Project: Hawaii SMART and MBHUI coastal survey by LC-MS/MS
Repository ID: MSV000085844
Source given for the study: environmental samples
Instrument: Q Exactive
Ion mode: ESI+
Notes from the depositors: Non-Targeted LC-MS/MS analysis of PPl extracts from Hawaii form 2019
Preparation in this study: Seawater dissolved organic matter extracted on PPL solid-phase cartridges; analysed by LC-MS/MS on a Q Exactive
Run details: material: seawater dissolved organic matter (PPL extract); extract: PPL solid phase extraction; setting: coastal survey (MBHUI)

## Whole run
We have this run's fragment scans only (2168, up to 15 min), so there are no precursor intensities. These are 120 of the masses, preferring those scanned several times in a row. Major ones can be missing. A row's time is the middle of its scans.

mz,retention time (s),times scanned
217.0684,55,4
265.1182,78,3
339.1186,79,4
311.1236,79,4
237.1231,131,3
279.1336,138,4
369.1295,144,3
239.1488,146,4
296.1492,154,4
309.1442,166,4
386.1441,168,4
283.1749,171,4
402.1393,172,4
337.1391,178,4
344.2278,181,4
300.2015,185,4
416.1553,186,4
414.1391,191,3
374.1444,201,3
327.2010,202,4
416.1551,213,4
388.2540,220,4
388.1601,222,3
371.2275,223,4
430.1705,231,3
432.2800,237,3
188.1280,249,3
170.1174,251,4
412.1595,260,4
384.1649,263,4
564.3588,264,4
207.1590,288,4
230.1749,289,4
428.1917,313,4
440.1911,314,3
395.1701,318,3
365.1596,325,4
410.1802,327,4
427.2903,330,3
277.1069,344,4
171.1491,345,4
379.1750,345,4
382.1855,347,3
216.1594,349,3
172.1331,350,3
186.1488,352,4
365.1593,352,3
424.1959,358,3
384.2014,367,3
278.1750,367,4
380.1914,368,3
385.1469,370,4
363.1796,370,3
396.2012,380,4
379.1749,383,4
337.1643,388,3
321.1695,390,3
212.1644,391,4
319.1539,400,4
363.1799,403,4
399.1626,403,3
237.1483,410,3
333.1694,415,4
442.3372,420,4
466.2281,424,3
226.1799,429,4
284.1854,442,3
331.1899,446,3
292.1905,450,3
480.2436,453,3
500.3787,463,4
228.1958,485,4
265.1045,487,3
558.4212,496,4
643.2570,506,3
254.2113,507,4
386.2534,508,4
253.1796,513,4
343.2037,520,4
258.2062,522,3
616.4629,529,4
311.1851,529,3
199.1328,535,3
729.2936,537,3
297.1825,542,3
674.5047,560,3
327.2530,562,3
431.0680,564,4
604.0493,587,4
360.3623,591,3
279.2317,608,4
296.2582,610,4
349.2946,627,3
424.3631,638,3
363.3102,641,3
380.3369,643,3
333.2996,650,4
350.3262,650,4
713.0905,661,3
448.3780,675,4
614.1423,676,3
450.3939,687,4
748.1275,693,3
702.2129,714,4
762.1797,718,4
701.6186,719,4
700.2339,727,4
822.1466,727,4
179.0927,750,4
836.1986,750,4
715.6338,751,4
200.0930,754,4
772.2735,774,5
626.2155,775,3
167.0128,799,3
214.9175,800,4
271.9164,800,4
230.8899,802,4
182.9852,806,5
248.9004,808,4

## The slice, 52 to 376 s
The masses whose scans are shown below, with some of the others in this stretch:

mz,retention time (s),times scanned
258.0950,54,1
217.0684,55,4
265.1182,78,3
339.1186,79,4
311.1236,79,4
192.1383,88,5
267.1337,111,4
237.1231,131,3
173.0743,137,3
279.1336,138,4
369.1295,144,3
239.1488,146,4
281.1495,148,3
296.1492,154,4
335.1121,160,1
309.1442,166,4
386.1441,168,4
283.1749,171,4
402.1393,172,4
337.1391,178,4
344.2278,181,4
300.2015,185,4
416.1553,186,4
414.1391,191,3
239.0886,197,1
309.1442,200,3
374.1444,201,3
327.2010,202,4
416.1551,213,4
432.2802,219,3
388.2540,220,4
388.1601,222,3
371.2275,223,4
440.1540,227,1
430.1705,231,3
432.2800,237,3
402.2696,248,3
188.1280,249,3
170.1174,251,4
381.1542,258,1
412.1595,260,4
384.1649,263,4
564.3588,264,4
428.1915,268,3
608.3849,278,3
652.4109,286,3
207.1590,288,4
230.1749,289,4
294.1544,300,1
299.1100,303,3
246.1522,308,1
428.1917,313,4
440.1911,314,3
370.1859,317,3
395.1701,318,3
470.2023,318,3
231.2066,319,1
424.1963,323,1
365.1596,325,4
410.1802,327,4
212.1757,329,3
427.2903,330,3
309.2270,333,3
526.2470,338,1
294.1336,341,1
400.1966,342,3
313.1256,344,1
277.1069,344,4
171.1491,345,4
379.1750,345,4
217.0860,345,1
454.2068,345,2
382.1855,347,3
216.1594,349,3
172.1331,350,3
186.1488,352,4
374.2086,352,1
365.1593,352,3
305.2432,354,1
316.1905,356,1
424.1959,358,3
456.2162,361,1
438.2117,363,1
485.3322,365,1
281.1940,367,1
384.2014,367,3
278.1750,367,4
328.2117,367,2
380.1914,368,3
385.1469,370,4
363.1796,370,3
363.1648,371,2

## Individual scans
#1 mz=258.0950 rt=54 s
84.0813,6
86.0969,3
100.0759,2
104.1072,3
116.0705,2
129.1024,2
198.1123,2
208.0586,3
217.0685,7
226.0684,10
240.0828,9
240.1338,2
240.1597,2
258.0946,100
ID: Tentative composition C9H17NNaO6+. This scan alone may not settle the call.
Chance of each structure for C9H17NO6 [M+Na]+: Methyl 2-acetamido-2-deoxy-glucopyranoside, COC1OC(CO)C(O)C(O)C1NC(C)=O 9%; COC1C(O)C(CO)OC(O)C1NC(C)=O 3%; something else 88%
Peaks: 258.0946: precursor; 226.0684: C8H13NNaO5+ loss of CH4O; 217.0685: C7H14NaO6+ loss of C2H3N; 116.0705: C5H10NO2+; 104.1072: C5H14NO+; 100.0759: C5H10NO+; 86.0969: C5H12N+; 84.0813: C5H10N+

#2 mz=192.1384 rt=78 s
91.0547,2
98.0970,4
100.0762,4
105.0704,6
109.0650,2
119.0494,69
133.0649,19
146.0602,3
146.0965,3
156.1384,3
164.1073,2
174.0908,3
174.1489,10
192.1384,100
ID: Ion formula C12H18NO+; adduct and structure open.
Peaks: 192.1384: precursor; 146.0965: C10H12N+ loss of C2H6O; 133.0649: C9H9O+ loss of C3H9N; 119.0494: C8H7O+ loss of C4H11N; 105.0704: C8H9+ loss of C4H9NO; 100.0762: C5H10NO+ loss of C7H8; 98.0970: C6H12N+ loss of C6H6O

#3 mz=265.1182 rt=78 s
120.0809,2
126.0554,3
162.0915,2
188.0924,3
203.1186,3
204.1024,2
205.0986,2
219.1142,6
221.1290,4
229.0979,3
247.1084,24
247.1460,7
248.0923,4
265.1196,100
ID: Ion formula C13H17N2O4+; adduct and structure open.
Peaks: 265.1196: precursor; 248.0923: C13H14NO4+ loss of NH3; 247.1084: C13H15N2O3+ loss of H2O; 229.0979: C13H13N2O2+ loss of 2 H2O; 221.1290: C12H17N2O2+ loss of CO2; 219.1142: C12H15N2O2+ loss of CH2O2; 205.0986: C11H13N2O2+ loss of C2H4O2; 204.1024: C12H14NO2+ loss of CH3NO2; 203.1186: C12H15N2O+ loss of CH2O3; 188.0924: C8H14NO4+ loss of C5H3N; 162.0915: C10H12NO+; 126.0554: C6H8NO2+; 120.0809: C8H10N+

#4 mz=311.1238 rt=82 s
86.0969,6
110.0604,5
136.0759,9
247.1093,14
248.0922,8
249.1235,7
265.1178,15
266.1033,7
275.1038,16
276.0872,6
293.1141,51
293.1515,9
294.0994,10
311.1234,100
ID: Ion C14H19N2O6+, likely [M+H]+ of C14H18N2O6; structure open.
Peaks: 311.1234: precursor; 293.1141: C14H17N2O5+ loss of H2O; 276.0872: C14H14NO5+ loss of H2O + NH3; 275.1038: C14H15N2O4+ loss of 2 H2O; 266.1033: C13H16NO5+ loss of CH3NO; 249.1235: C13H17N2O3+ loss of CH2O3; 248.0922: C13H14NO4+ loss of CH5NO2; 247.1093: C13H15N2O3+ loss of CH2O2 + H2O; 136.0759: C8H10NO+; 110.0604: C6H8NO+; 86.0969: C5H12N+

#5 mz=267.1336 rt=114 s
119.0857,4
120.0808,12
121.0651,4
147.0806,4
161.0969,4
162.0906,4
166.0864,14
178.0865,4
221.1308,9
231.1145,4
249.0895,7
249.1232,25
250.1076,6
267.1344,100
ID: Ion C13H19N2O4+, likely [M+H]+ of C13H18N2O4; structure open.
Chance of each structure for C13H18N2O4 [M+H]+: H-Thr-Phe-OH, CC(O)C(N)C(=O)NC(Cc1ccccc1)C(=O)O 20%; NCC(O)CC(=O)NC(Cc1ccccc1)C(=O)O (in silico) 3%; something else 77%
Peaks: 267.1344: precursor; 250.1076: C13H16NO4+ loss of NH3; 249.1232: C13H17N2O3+ loss of H2O; 178.0865: C10H12NO2+ loss of C3H7NO2; 166.0864: C9H12NO2+; 161.0969: C11H13O+; 147.0806: C10H11O+; 121.0651: C8H9O+; 120.0808: C8H10N+; 119.0857: C9H11+

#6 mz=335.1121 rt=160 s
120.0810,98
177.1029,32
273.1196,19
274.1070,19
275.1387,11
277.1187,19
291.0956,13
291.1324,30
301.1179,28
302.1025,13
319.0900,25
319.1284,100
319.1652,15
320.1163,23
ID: Small ions: 120.0810 C8H10N+. Often a marker: 120.0810 (phenylalanine immonium); isomers are possible.

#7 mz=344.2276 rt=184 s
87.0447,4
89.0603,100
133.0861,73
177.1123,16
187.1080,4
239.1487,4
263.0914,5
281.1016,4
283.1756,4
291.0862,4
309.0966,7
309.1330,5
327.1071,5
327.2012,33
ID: Likely heptaethylene glycol, OCCOCCOCCOCCOCCOCCOCCO or a close isomer (C14H30O8, [M+NH4]+).
Chance of each structure for C14H30O8 [M+NH4]+: heptaethylene glycol, OCCOCCOCCOCCOCCOCCOCCO 15%; something else 85%
Peaks: 327.2012: C14H31O8+ loss of NH3; 177.1123: C8H17O4+; 133.0861: C6H13O3+; 89.0603: C4H9O2+

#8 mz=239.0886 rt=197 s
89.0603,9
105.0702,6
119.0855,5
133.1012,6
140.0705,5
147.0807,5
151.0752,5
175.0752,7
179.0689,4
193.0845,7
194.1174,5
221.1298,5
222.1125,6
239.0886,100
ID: Tentative composition C10H16NaO5+.
Peaks: 239.0886: precursor; 193.0845: C9H14NaO3+ loss of CH2O2; 179.0689: C8H12NaO3+ loss of C2H4O2; 151.0752: C9H11O2+; 147.0807: C10H11O+; 119.0855: C9H11+; 105.0702: C8H9+; 89.0603: C4H9O2+

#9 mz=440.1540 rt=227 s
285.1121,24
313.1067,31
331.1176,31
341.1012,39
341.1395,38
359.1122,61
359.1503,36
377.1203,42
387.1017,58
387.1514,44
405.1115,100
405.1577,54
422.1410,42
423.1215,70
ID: Unassigned.

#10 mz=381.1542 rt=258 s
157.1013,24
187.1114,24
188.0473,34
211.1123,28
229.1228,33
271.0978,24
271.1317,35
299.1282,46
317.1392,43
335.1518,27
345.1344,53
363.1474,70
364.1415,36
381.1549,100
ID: Ion C19H25O8+, likely [M+H]+ of C19H24O8; structure open.
Peaks: 381.1549: precursor; 345.1344: C19H21O6+ loss of 2 H2O; 317.1392: C18H21O5+ loss of CH2O2 + H2O; 299.1282: C18H19O4+; 271.0978: C16H15O4+; 229.1228: C15H17O2+; 211.1123: C15H15O+; 188.0473: C11H8O3+•; 187.1114: C13H15O+; 157.1013: C12H13+

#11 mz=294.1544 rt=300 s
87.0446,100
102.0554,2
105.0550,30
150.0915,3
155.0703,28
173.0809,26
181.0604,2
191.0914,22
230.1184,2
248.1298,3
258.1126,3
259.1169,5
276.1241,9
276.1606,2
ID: Tentatively 3R-[3R-(3R-Hydroxybutyryloxy)-butyryloxy)buteric acid, CC(O)CC(=O)OC(C)CC(=O)OC(C)CC(=O)O (C12H20O7, [M+NH4]+). Likely class: Carboxylic acids and derivatives.
Chance of each structure for C12H20O7 [M+NH4]+: 3R-[3R-(3R-Hydroxybutyryloxy)-butyryloxy)buteric acid, CC(O)CC(=O)OC(C)CC(=O)OC(C)CC(=O)O 70%; something else 30%
Peaks: 191.0914: C8H15O5+; 173.0809: C8H13O4+; 155.0703: C8H11O3+; 105.0550: C4H9O3+; 87.0446: C4H7O2+

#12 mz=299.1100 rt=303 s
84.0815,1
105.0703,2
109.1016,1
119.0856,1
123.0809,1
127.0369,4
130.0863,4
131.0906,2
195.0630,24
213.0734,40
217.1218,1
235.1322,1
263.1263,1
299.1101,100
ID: Elutes with scan 11, and together they fit one molecule, C12H20O7, as [M+NH4]+ there and [M+Na]+ here. The ion is then C12H20NaO7+.
Chance of each structure for C12H20O7 [M+Na]+: 3R-[3R-(3R-Hydroxybutyryloxy)-butyryloxy)buteric acid, CC(O)CC(=O)OC(C)CC(=O)OC(C)CC(=O)O 49%; something else 51%
Peaks: 299.1101: precursor; 213.0734: C8H14NaO5+ loss of C4H6O2; 195.0630: C8H12NaO4+; 127.0369: C4H8NaO3+

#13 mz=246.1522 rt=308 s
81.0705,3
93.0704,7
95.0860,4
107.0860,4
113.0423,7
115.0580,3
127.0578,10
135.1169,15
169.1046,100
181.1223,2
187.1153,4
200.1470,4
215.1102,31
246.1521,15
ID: Ion formula C12H24NO2S+; adduct and structure open. Likely class: Carboxylic acids and derivatives.
Peaks: 246.1521: precursor; 215.1102: C11H19O2S+ loss of CH5N; 200.1470: C11H22NS+ loss of CH2O2; 169.1046: C10H17S+ loss of C2H7NO2; 135.1169: C10H15+; 127.0578: C7H11S+; 113.0423: C6H9S+; 107.0860: C8H11+; 93.0704: C7H9+

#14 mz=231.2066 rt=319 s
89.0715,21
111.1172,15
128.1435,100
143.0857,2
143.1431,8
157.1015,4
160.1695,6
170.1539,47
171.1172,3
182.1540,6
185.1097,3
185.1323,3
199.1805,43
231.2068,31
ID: Ion C12H27N2O2+, likely [M+H]+ of C12H26N2O2; structure open.
Peaks: 231.2068: precursor; 199.1805: C11H23N2O+ loss of CH4O; 182.1540: C11H20NO+; 170.1539: C10H20NO+ loss of C2H7NO; 160.1695: C9H22NO+ loss of C3H5NO; 143.1431: C9H19O+ loss of C3H8N2O; 128.1435: C8H18N+; 111.1172: C8H15+; 89.0715: C3H9N2O+

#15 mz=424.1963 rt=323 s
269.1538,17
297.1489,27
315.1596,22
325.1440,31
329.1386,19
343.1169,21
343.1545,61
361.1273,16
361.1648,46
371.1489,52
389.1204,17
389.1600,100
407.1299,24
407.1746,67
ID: Ion C21H30NO8+, likely [M+NH4]+ of C21H26O8; structure open.
Peaks: 389.1600: C21H25O7+ loss of H2O + NH3; 371.1489: C21H23O6+ loss of 2 H2O + NH3; 361.1648: C20H25O6+ loss of CH5NO2; 343.1545: C20H23O5+; 329.1386: C19H21O5+; 325.1440: C20H21O4+; 315.1596: C19H23O4+; 297.1489: C19H21O3+; 269.1538: C18H21O2+

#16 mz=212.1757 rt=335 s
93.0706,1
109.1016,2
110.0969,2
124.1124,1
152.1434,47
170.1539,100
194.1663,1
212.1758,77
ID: Ion C11H22N3O+, likely [M+H]+ of C11H21N3O; structure open.
Peaks: 212.1758: precursor; 170.1539: C10H20NO+ loss of CH2N2; 152.1434: C10H18N+ loss of CH4N2O

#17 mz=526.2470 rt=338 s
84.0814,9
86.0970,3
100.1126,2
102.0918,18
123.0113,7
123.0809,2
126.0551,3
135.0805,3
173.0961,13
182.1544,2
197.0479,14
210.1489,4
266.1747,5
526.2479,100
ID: Small ions: 135.0805 C9H11O+, 126.0551 C6H8NO2+, 123.0809 C8H11O+, 102.0918 C5H12NO+, 100.1126 C6H14N+, 86.0970 C5H12N+, 84.0814 C5H10N+. Often a marker: 84.0814 (lysine or pipecolate immonium); isomers are possible. Candidate ion formulas, none certain: C26H40NO8S+ 0.46.

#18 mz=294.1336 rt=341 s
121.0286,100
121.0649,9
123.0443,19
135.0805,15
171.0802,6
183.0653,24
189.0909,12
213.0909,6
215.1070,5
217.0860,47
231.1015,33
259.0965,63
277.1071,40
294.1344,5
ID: Ion formula C15H20NO5+; adduct and structure open.
Peaks: 294.1344: precursor; 277.1071: C15H17O5+ loss of NH3; 259.0965: C15H15O4+ loss of H2O + NH3; 231.1015: C14H15O3+ loss of CH5NO2; 217.0860: C13H13O3+ loss of C2H7NO2; 215.1070: C14H15O2+ loss of CH5NO3; 213.0909: C14H13O2+; 189.0909: C12H13O2+; 183.0653: C9H11O4+; 171.0802: C12H11O+; 135.0805: C9H11O+; 123.0443: C7H7O2+; 121.0649: C8H9O+; 121.0286: C7H5O2+

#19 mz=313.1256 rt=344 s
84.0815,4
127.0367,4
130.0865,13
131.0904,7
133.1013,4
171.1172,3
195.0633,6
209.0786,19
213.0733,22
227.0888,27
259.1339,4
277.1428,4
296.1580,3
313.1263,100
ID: Small ions: 171.1172 C13H15+, 133.1013 C10H13+, 130.0865 C6H12NO2+, 84.0815 C5H10N+.

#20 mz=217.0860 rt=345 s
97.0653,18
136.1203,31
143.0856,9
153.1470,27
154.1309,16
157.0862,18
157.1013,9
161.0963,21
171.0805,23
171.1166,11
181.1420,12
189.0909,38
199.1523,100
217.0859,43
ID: Tentative composition C13H13O3+. Some main peaks are unassigned, so the spectrum may be mixed.

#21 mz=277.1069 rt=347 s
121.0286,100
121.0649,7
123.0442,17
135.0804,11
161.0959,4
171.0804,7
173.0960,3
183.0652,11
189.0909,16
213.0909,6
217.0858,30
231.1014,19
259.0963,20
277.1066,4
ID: Ion C15H17O5+, likely [M+H]+ of C15H16O5; structure open.
Peaks: 277.1066: precursor; 259.0963: C15H15O4+ loss of H2O; 231.1014: C14H15O3+ loss of CH2O2; 217.0858: C13H13O3+ loss of C2H4O2; 213.0909: C14H13O2+ loss of CH2O2 + H2O; 189.0909: C12H13O2+ loss of C3H4O3; 183.0652: C9H11O4+ loss of C6H6O; 171.0804: C12H11O+; 135.0804: C9H11O+; 123.0442: C7H7O2+; 121.0649: C8H9O+; 121.0286: C7H5O2+

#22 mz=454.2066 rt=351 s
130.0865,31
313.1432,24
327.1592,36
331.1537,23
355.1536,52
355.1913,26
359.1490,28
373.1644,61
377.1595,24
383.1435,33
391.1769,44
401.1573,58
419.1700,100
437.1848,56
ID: Ion formula C22H32NO9+; adduct and structure open.
Peaks: 419.1700: C22H27O8+ loss of H2O + NH3; 391.1769: C21H27O7+ loss of CH5NO2; 377.1595: C20H25O7+ loss of C2H7NO2; 373.1644: C21H25O6+; 359.1490: C20H23O6+; 327.1592: C20H23O4+; 313.1432: C19H21O4+

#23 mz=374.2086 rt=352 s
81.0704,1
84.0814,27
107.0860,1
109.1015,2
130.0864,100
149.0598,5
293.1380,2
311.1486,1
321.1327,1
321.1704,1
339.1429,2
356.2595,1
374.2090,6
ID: Small ions: 130.0864 C6H12NO2+, 84.0814 C5H10N+. Often a marker: 84.0814 (lysine or pipecolate immonium); isomers are possible. Candidate ion formulas, none certain: C18H33NO5P+ 0.21.

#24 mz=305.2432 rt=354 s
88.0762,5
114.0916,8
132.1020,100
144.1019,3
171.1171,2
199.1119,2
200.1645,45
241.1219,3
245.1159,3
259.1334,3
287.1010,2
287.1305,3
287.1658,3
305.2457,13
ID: Ion C15H33N2O4+, likely [M+H]+ of C15H32N2O4; structure open. Likely class: Carboxylic acids and derivatives.
Peaks: 305.2457: precursor; 200.1645: C11H22NO2+; 132.1020: C6H14NO2+; 114.0916: C6H12NO+; 88.0762: C4H10NO+

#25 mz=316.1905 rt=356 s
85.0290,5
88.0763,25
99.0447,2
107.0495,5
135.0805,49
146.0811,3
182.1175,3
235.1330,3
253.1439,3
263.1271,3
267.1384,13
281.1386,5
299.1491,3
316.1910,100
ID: Ion C19H26NO3+, likely [M+H]+ of C19H25NO3; structure open.
Peaks: 316.1910: precursor; 267.1384: C18H19O2+; 235.1330: C14H19O3+ loss of C5H7N; 182.1175: C10H16NO2+; 146.0811: C6H12NO3+; 135.0805: C9H11O+; 107.0495: C7H7O+; 99.0447: C5H7O2+; 88.0763: C4H10NO+; 85.0290: C4H5O2+

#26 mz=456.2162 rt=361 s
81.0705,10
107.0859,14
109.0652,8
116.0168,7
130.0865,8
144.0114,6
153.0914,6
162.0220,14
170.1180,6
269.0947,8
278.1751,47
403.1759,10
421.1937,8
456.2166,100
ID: Small ions: 170.1180 C9H16NO2+, 130.0865 C6H12NO2+, 109.0652 C7H9O+, 107.0859 C8H11+, 81.0705 C6H9+. Candidate ion formulas, none certain: C21H34N3O6S+ 0.19.

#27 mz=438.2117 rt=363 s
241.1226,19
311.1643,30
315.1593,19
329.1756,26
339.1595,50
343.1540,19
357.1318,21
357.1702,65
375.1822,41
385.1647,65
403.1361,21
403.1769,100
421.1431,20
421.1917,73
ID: Ion C22H32NO8+, likely [M+NH4]+ of C22H28O8; structure open.
Peaks: 403.1769: C22H27O7+ loss of H2O + NH3; 385.1647: C22H25O6+ loss of 2 H2O + NH3; 375.1822: C21H27O6+ loss of CH5NO2; 357.1702: C21H25O5+; 343.1540: C20H23O5+; 339.1595: C21H23O4+; 329.1756: C20H25O4+; 315.1593: C19H23O4+; 311.1643: C20H23O3+; 241.1226: C16H17O2+

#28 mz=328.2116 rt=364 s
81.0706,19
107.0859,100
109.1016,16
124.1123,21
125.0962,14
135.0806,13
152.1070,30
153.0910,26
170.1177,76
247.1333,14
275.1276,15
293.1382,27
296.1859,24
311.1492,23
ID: Ion formula C17H30NO5+; adduct and structure open.
Peaks: 296.1859: C16H26NO4+ loss of CH4O; 247.1333: C15H19O3+; 170.1177: C9H16NO2+; 153.0910: C9H13O2+; 152.1070: C9H14NO+; 135.0806: C9H11O+; 125.0962: C8H13O+; 124.1123: C8H14N+; 109.1016: C8H13+; 107.0859: C8H11+; 81.0706: C6H9+

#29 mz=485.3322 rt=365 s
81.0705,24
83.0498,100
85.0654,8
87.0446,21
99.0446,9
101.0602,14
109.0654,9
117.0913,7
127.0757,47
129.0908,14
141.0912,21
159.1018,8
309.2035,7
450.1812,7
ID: Ion C23H49O10+, likely [M+H]+ of C23H48O10; structure open. Likely class: Organooxygen compounds.
Peaks: 159.1018: C8H15O3+; 141.0912: C8H13O2+; 129.0908: C7H13O2+; 127.0757: C7H11O2+; 117.0913: C6H13O2+; 109.0654: C7H9O+; 101.0602: C5H9O2+; 99.0446: C5H7O2+; 87.0446: C4H7O2+; 85.0654: C5H9O+; 83.0498: C5H7O+; 81.0705: C6H9+

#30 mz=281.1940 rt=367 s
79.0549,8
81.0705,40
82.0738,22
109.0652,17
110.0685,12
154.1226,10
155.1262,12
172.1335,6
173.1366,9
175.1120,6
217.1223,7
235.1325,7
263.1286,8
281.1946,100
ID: Small ions: 172.1335 C9H18NO2+, 154.1226 C9H16NO+, 109.0652 C7H9O+, 81.0705 C6H9+, 79.0549 C6H7+.

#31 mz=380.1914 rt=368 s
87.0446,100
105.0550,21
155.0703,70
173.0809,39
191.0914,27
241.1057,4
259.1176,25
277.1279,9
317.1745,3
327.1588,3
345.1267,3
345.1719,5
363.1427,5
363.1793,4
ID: Likely CC(O)CC(=O)OC(C)CC(=O)OC(C)CC(=O)OC(C)CC(=O)O (C16H26O9, [M+NH4]+). Likely class: Carboxylic acids and derivatives.
Chance of each structure for C16H26O9 [M+NH4]+: CC(O)CC(=O)OC(C)CC(=O)OC(C)CC(=O)OC(C)CC(=O)O 71%; something else 29%
Peaks: 259.1176: C12H19O6+; 191.0914: C8H15O5+; 173.0809: C8H13O4+; 155.0703: C8H11O3+; 105.0550: C4H9O3+; 87.0446: C4H7O2+

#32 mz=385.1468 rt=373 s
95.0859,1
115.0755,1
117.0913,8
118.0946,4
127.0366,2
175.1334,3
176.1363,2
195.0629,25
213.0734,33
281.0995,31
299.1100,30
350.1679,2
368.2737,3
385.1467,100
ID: Elutes with scan 31, and together they fit one molecule, C16H26O9, as [M+NH4]+ there and [M+Na]+ here. That would make the ion C16H26NaO9+.
Chance of each structure for C16H26O9 [M+Na]+: CC(O)CC(=O)OC(C)CC(=O)OC(C)CC(=O)OC(C)CC(=O)O 46%; CCC(O)C(=O)OC(CC)C(=O)OC(CC)C(=O)OC(CC)C(=O)O 4%; something else 50%
Peaks: 385.1467: precursor; 299.1100: C12H20NaO7+ loss of C4H6O2; 281.0995: C12H18NaO6+; 213.0734: C8H14NaO5+; 195.0629: C8H12NaO4+; 175.1334: C9H19O3+; 127.0366: C4H8NaO3+; 117.0913: C6H13O2+

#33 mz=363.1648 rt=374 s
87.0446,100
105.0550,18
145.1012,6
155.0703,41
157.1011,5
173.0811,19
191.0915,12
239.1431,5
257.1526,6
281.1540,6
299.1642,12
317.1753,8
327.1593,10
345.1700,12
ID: Comes out with scan 31, and the two masses fit one molecule, C16H26O9, as [M+NH4]+ there and [M+H]+ here. That would make the ion C16H27O9+.
Chance of each structure for C16H26O9 [M+H]+: CC(O)CC(=O)OC(C)CC(=O)OC(C)CC(=O)OC(C)CC(=O)O 50%; something else 50%
Peaks: 191.0915: C8H15O5+; 173.0811: C8H13O4+; 157.1011: C12H13+; 155.0703: C8H11O3+; 145.1012: C11H13+; 105.0550: C4H9O3+; 87.0446: C4H7O2+

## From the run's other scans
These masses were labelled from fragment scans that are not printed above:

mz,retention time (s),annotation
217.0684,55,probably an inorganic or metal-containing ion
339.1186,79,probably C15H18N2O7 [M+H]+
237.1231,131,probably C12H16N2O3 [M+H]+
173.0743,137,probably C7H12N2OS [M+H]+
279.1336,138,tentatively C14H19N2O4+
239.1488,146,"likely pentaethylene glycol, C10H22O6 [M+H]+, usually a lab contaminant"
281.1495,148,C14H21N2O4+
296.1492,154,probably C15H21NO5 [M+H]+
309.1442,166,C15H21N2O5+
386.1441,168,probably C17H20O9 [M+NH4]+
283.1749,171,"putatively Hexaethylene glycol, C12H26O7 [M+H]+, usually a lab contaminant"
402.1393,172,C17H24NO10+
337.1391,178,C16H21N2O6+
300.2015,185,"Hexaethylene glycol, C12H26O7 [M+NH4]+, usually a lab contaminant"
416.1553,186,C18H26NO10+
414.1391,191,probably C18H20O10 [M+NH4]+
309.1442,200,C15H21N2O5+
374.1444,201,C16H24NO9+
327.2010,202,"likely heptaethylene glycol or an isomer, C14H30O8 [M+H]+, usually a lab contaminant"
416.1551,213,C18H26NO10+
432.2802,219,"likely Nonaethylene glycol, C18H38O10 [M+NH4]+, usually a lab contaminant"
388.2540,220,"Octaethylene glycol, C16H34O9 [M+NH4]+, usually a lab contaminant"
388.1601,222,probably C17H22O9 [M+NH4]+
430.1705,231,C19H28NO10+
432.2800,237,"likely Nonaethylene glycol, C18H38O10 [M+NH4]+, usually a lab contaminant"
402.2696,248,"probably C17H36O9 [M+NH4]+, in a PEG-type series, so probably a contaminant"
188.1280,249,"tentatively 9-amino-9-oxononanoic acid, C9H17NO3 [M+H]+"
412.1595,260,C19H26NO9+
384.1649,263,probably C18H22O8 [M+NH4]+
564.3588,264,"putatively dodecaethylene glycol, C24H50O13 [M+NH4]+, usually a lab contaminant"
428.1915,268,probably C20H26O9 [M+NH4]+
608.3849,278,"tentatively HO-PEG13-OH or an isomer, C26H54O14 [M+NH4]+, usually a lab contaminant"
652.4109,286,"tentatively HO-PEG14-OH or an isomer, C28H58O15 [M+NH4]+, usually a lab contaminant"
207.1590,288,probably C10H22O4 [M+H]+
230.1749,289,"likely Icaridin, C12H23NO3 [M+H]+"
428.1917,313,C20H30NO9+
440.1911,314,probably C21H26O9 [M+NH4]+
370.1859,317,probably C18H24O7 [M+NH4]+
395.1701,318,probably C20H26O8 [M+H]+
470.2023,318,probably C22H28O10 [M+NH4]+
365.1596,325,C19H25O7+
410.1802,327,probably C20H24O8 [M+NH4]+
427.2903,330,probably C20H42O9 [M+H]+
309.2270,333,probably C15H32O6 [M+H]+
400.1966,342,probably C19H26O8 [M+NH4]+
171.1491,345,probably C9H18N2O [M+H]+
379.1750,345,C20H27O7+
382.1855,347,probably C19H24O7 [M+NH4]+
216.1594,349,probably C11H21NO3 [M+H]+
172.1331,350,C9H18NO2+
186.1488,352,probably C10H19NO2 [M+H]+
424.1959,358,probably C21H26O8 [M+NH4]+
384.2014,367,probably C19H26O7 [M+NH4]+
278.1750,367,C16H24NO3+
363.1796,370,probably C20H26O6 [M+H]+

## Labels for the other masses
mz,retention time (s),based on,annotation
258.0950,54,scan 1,tentatively C9H17NNaO6+
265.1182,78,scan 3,C13H17N2O4+
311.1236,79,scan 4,probably C14H18N2O6 [M+H]+
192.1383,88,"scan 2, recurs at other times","C12H18NO+ (perhaps background, or a peak's tail)"
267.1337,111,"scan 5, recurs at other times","probably C13H18N2O4 [M+H]+ (perhaps background, or a peak's tail)"
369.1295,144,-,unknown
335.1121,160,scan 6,unknown
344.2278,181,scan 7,"likely heptaethylene glycol or an isomer, C14H30O8 [M+NH4]+, usually a lab contaminant"
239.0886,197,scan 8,tentatively C10H16NaO5+
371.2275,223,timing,"probably [M+H]+ of the molecule that gives 388.2540 (Octaethylene glycol), usually a lab contaminant"
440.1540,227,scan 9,unknown
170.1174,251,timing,probably [M+H-H2O]+ of the molecule that gives 188.1280 (tentatively 9-amino-9-oxononanoic acid)
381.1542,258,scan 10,probably C19H24O8 [M+H]+
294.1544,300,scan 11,"tentatively 3R-[3R-(3R-Hydroxybutyryloxy)-butyryloxy)buteric acid, C12H20O7 [M+NH4]+"
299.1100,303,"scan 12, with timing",probably [M+Na]+ of the molecule that gives 294.1544 (C12H20O7)
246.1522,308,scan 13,C12H24NO2S+
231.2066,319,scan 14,probably C12H26N2O2 [M+H]+
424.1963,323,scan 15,probably C21H26O8 [M+NH4]+
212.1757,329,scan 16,probably C11H21N3O [M+H]+
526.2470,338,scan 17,unknown
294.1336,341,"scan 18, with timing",probably [M+NH4]+ of the molecule that gives 277.1069 (C15H16O5)
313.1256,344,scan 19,unknown
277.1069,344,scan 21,probably C15H16O5 [M+H]+
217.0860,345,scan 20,tentatively C13H13O3+ (the spectrum may be mixed)
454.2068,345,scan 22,C22H32NO9+
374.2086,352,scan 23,unknown
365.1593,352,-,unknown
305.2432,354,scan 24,probably C15H32N2O4 [M+H]+
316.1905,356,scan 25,probably C19H25NO3 [M+H]+
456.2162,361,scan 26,unknown
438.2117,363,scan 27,probably C22H28O8 [M+NH4]+
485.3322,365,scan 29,probably C23H48O10 [M+H]+
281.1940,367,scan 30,unknown
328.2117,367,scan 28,C17H30NO5+
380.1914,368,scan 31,"likely CC(O)CC(=O)OC(C)CC(=O)OC(C)CC(=O)OC(C)CC(=O)O, C16H26O9 [M+NH4]+"
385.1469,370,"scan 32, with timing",probably [M+Na]+ of the molecule that gives 380.1914 (C16H26O9)
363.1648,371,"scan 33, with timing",probably [M+H]+ of the molecule that gives 380.1914 (C16H26O9)

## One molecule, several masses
- At 220 s, 2 masses probably come from one molecule, Octaethylene glycol (C16H34O9), usually a lab contaminant: 388.2540 [M+NH4]+ and 371.2275 [M+H]+.
- At 249 s, 2 masses probably come from one molecule, tentatively 9-amino-9-oxononanoic acid (C9H17NO3): 188.1280 [M+H]+ and 170.1174 [M+H-H2O]+.
- At 300 s, 2 masses probably come from one molecule, tentatively 3R-[3R-(3R-Hydroxybutyryloxy)-butyryloxy)buteric acid (C12H20O7): 294.1544 [M+NH4]+ and 299.1100 [M+Na]+.
- At 344 s, 2 masses probably come from one molecule, C15H16O5: 277.1069 [M+H]+ and 294.1336 [M+NH4]+.
- At 368 s, 3 masses probably come from one molecule, likely CC(O)CC(=O)OC(C)CC(=O)OC(C)CC(=O)OC(C)CC(=O)O (C16H26O9): 380.1914 [M+NH4]+, 363.1648 [M+H]+ and 385.1469 [M+Na]+.